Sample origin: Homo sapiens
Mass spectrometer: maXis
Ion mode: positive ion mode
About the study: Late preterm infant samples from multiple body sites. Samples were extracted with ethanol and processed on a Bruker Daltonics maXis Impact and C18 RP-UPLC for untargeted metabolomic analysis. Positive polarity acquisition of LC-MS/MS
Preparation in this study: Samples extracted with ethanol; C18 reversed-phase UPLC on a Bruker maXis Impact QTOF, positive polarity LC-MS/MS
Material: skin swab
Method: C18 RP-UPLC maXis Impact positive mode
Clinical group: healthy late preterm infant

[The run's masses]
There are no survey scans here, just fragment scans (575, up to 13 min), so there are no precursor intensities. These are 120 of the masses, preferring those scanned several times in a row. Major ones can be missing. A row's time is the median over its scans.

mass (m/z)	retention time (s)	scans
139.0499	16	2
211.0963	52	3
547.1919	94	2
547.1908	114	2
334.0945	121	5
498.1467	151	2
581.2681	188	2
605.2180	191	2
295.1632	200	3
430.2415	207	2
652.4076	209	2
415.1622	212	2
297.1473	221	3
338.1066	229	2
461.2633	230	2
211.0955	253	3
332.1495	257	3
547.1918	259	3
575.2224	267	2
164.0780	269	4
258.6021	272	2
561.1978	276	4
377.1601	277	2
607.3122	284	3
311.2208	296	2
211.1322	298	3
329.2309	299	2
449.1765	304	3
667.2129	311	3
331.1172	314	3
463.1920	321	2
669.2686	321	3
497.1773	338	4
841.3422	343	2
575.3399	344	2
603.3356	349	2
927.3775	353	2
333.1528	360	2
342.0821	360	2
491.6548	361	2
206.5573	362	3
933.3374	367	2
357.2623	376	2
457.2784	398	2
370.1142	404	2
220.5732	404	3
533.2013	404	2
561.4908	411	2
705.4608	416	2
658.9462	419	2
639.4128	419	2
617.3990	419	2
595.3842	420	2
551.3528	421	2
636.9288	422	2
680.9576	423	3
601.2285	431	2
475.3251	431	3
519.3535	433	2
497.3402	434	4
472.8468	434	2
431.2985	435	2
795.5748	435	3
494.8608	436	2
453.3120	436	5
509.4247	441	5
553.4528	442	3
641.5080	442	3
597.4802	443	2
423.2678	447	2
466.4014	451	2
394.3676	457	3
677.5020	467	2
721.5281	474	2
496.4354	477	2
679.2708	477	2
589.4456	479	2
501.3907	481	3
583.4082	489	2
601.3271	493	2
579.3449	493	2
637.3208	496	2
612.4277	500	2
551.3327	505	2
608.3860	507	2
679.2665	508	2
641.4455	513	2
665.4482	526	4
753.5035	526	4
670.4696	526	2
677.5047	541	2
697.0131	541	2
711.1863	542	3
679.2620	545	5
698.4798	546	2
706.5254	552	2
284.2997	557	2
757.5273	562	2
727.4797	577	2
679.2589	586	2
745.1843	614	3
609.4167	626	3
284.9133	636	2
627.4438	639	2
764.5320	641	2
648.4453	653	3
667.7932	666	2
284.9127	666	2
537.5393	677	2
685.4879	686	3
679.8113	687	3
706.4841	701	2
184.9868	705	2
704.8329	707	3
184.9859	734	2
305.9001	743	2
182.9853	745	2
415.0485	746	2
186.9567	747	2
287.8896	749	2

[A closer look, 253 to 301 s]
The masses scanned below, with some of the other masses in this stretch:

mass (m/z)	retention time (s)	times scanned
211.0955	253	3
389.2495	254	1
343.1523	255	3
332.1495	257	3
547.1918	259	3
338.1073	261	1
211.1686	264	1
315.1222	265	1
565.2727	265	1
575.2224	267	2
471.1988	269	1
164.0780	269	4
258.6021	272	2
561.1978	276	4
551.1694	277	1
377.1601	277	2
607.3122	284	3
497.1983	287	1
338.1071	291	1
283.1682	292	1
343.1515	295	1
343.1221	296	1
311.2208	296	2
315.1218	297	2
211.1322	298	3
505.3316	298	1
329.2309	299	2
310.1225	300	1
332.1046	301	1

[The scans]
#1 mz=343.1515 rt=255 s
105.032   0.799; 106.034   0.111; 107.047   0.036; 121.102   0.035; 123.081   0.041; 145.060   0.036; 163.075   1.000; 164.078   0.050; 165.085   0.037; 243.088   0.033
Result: [M+H]+ of C20H22O5; best candidate, uncertain: Di(propylene glycol) dibenzoate, CC(COCC(C)OC(=O)c1ccccc1)OC(=O)c1ccccc1. Estimated probability 0.60. Likely class: Benzene and substituted derivatives.
Peak formulas, by exact mass:
105.032 = C7H5O+
123.081 = C8H11O+
163.075 = C10H11O2+
Candidates for C20H22O5 [M+H]+, with the chance of each:
Di(propylene glycol) dibenzoate, CC(COCC(C)OC(=O)c1ccccc1)OC(=O)c1ccccc1, p=0.60
2-(2-benzoyloxypropoxy)propyl benzoate, CC(COC(=O)c1ccccc1)OCC(C)OC(=O)c1ccccc1, p=0.11
3-(3-benzoyloxypropoxy)propyl benzoate, O=C(OCCCOCCCOC(=O)c1ccccc1)c1ccccc1, p=0.10
2-(1-benzoyloxypropan-2-yloxy)propyl benzoate, CC(COC(=O)c1ccccc1)OC(C)COC(=O)c1ccccc1, p=0.09
other, p=0.10

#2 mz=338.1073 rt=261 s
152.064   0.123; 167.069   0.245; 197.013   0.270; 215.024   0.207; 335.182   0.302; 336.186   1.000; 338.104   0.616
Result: Ion formula probably C18H18NaO5+. What was isolated is the M+1 isotope of that ion.

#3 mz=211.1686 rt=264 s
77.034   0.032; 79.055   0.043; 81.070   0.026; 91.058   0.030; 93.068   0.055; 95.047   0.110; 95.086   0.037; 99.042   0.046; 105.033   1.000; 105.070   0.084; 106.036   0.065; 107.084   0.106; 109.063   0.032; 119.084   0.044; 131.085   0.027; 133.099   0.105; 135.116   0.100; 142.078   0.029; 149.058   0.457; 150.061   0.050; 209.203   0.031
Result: Composition C13H23O2+; not identified further. This scan alone may not settle the call.

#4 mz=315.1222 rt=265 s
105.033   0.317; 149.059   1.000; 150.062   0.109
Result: [M+H]+ of C18H18O5, probably Diethylene glycol dibenzoate, O=C(OCCOCCOC(=O)c1ccccc1)c1ccccc1. This scan alone may not settle the call. Estimated probability 0.72.
Peak formulas, by exact mass:
105.033 = C7H5O+ benzoyl
149.059 = C9H9O2+ (piece *CCOC(=O)c1ccccc1)
Candidates for C18H18O5 [M+H]+, with the chance of each:
Diethylene glycol dibenzoate, O=C(OCCOCCOC(=O)c1ccccc1)c1ccccc1, p=0.72
other, p=0.28

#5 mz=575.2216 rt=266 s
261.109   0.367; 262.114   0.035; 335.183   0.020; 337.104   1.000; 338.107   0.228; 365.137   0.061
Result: Ion formula probably C31H36NaO9+. Estimated probability 0.60.
Peak formulas, by exact mass:
261.109 = C13H18NaO4+
337.104 = C18H18NaO5+

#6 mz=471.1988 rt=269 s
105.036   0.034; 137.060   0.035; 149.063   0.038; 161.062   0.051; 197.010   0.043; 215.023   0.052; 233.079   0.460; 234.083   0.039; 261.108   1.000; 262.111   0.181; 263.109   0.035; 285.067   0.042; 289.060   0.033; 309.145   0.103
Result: Likely formula C24H32O8 ([M+Na]+, ion C24H32NaO8+). Estimated probability 0.81.
Peak formulas, by exact mass:
161.062 = C10H9O2+
197.010 = C8H5O6+
261.108 = C13H18NaO4+
309.145 = C18H22NaO3+

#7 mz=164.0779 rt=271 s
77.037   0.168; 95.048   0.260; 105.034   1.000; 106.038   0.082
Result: Composition C10H11O2+; not identified further. What was isolated is the M+1 isotope of that ion. Estimated probability 0.96.

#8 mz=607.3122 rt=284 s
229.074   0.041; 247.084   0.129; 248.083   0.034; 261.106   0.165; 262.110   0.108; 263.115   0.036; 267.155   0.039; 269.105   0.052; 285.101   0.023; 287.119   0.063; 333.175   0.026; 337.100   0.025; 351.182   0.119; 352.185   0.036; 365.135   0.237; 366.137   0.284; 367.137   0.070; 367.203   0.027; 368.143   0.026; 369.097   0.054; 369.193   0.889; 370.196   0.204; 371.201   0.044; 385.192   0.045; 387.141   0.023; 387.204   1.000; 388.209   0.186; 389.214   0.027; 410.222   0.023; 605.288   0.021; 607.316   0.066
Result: Ion formula probably C33H43N4O7+. This scan alone may not settle the call. Estimated probability 0.68.
Peak formulas, by exact mass:
287.119 = C19H15N2O+
366.137 = C21H20NO5+
369.097 = C20H17O7+
607.316 = C33H43N4O7+ precursor

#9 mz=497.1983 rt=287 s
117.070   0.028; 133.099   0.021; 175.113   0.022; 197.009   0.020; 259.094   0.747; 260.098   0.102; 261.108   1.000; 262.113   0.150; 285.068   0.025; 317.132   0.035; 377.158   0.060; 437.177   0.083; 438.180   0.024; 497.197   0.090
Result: Likely formula C22H34O11 ([M+Na]+, ion C22H34NaO11+). This scan alone may not settle the call. Estimated probability 0.91.
Peak formulas, by exact mass:
259.094 = C13H16NaO4+
261.108 = C13H18NaO4+
437.177 = C20H30NaO9+
497.197 = C22H34NaO11+ precursor

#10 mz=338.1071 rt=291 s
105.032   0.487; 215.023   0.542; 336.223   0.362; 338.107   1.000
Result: Ion formula probably C18H18NaO5+. What was isolated is the M+1 isotope of that ion.

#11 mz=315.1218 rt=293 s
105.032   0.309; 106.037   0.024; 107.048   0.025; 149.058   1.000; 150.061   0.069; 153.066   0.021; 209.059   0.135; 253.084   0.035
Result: Likely formula C18H18O5 ([M+H]+, ion C18H19O5+). This scan alone may not settle the call. Estimated probability 0.86.
Peak formulas, by exact mass:
105.032 = C7H5O+
149.058 = C9H9O2+
209.059 = C14H9O2+

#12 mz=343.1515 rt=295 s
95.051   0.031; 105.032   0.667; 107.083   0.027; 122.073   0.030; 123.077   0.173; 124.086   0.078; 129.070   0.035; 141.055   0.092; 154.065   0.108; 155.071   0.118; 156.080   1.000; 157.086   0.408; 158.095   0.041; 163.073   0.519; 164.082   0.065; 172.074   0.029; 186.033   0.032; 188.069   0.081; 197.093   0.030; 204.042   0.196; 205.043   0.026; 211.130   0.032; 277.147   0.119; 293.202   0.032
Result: Tentatively Di(propylene glycol) dibenzoate, CC(COCC(C)OC(=O)c1ccccc1)OC(=O)c1ccccc1 or a related isomer (C20H22O5, [M+H]+). This scan alone may not settle the call. Estimated probability 0.59.
Peak formulas, by exact mass:
105.032 = C7H5O+
141.055 = C7H9O3+
155.071 = C8H11O3+
277.147 = C16H21O4+
Candidates for C20H22O5 [M+H]+, with the chance of each:
Di(propylene glycol) dibenzoate, CC(COCC(C)OC(=O)c1ccccc1)OC(=O)c1ccccc1, p=0.39
2-(2-benzoyloxypropoxy)propyl benzoate, CC(COC(=O)c1ccccc1)OCC(C)OC(=O)c1ccccc1, p=0.23
3-(3-benzoyloxypropoxy)propyl benzoate, O=C(OCCCOCCCOC(=O)c1ccccc1)c1ccccc1, p=0.09
3-(2-benzoyloxypropoxy)propyl benzoate, CC(COCCCOC(=O)c1ccccc1)OC(=O)c1ccccc1, p=0.03
other, p=0.26

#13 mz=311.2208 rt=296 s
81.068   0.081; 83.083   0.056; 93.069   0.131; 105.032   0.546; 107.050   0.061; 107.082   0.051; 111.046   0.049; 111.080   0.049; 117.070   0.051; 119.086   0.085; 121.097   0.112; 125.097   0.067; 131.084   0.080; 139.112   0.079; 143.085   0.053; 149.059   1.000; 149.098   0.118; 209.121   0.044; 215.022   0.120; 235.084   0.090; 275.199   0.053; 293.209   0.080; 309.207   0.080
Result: Likely formula C18H30O4 ([M+H]+, ion C18H31O4+). Estimated probability 0.75.
Peak formulas, by exact mass:
93.069 = C7H9+
105.032 = C7H5O+
107.050 = C7H7O+
111.046 = C6H7O2+
111.080 = C7H11O+
117.070 = C9H9+
119.086 = C9H11+
125.097 = C8H13O+
131.084 = C10H11+
139.112 = C9H15O+
143.085 = C11H11+
149.059 = C9H9O2+
149.098 = C10H13O+
275.199 = C18H27O2+
293.209 = C18H29O3+

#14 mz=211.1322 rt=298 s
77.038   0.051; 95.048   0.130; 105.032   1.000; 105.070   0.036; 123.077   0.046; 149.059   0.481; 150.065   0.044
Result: Likely formula C12H18O3 ([M+H]+, ion C12H19O3+). Estimated probability 0.84.
Peak formulas, by exact mass:
77.038 = C6H5+
95.048 = C6H7O+
105.032 = C7H5O+
149.059 = C9H9O2+

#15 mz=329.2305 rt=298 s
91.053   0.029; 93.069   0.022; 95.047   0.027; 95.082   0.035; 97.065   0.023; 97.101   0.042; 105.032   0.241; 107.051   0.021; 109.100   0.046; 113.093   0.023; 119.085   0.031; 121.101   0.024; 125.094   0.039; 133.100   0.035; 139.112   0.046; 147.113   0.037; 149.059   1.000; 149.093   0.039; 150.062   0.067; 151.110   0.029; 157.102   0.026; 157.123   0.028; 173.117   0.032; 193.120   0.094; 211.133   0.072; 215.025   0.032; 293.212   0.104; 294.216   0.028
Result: A weak lead: FA 18:2;O3, C18H32O5, [M+H]+. Estimated probability 0.56.
Peak formulas, by exact mass:
97.101 = C7H13+
105.032 = C7H5O+
109.100 = C8H13+
139.112 = C9H15O+
149.059 = C9H9O2+
211.133 = C12H19O3+
293.212 = C18H29O3+

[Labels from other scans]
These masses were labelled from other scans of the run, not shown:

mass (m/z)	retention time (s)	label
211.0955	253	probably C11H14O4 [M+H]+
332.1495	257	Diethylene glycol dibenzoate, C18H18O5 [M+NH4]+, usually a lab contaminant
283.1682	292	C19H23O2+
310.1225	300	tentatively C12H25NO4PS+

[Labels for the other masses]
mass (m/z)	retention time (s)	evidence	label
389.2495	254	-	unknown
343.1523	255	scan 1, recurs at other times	tentatively Di(propylene glycol) dibenzoate, C20H22O5 [M+H]+, usually a lab contaminant (perhaps background, or a peak's tail)
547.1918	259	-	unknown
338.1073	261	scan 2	perhaps an isotope peak of C18H18NaO5+
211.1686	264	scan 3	probably C13H23O2+
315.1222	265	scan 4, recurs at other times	likely Diethylene glycol dibenzoate, C18H18O5 [M+H]+, usually a lab contaminant (perhaps background, or a peak's tail)
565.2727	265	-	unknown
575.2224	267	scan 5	tentatively C31H36NaO9+
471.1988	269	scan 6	probably C24H32O8 [M+Na]+
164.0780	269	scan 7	perhaps an isotope peak of C10H11O2+
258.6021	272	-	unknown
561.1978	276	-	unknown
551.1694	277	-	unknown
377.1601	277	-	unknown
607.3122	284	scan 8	tentatively C33H43N4O7+
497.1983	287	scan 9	probably C22H34O11 [M+Na]+
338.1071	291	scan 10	perhaps an isotope peak of C18H18NaO5+
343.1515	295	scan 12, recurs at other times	tentatively Di(propylene glycol) dibenzoate or an isomer, C20H22O5 [M+H]+, usually a lab contaminant (perhaps background, or a peak's tail)
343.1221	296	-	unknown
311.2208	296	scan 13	probably C18H30O4 [M+H]+
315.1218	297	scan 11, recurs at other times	probably C18H18O5 [M+H]+ (perhaps background, or a peak's tail)
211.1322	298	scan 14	probably C12H18O3 [M+H]+
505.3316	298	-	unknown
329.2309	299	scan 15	tentatively FA 18:2;O3, C18H32O5 [M+H]+
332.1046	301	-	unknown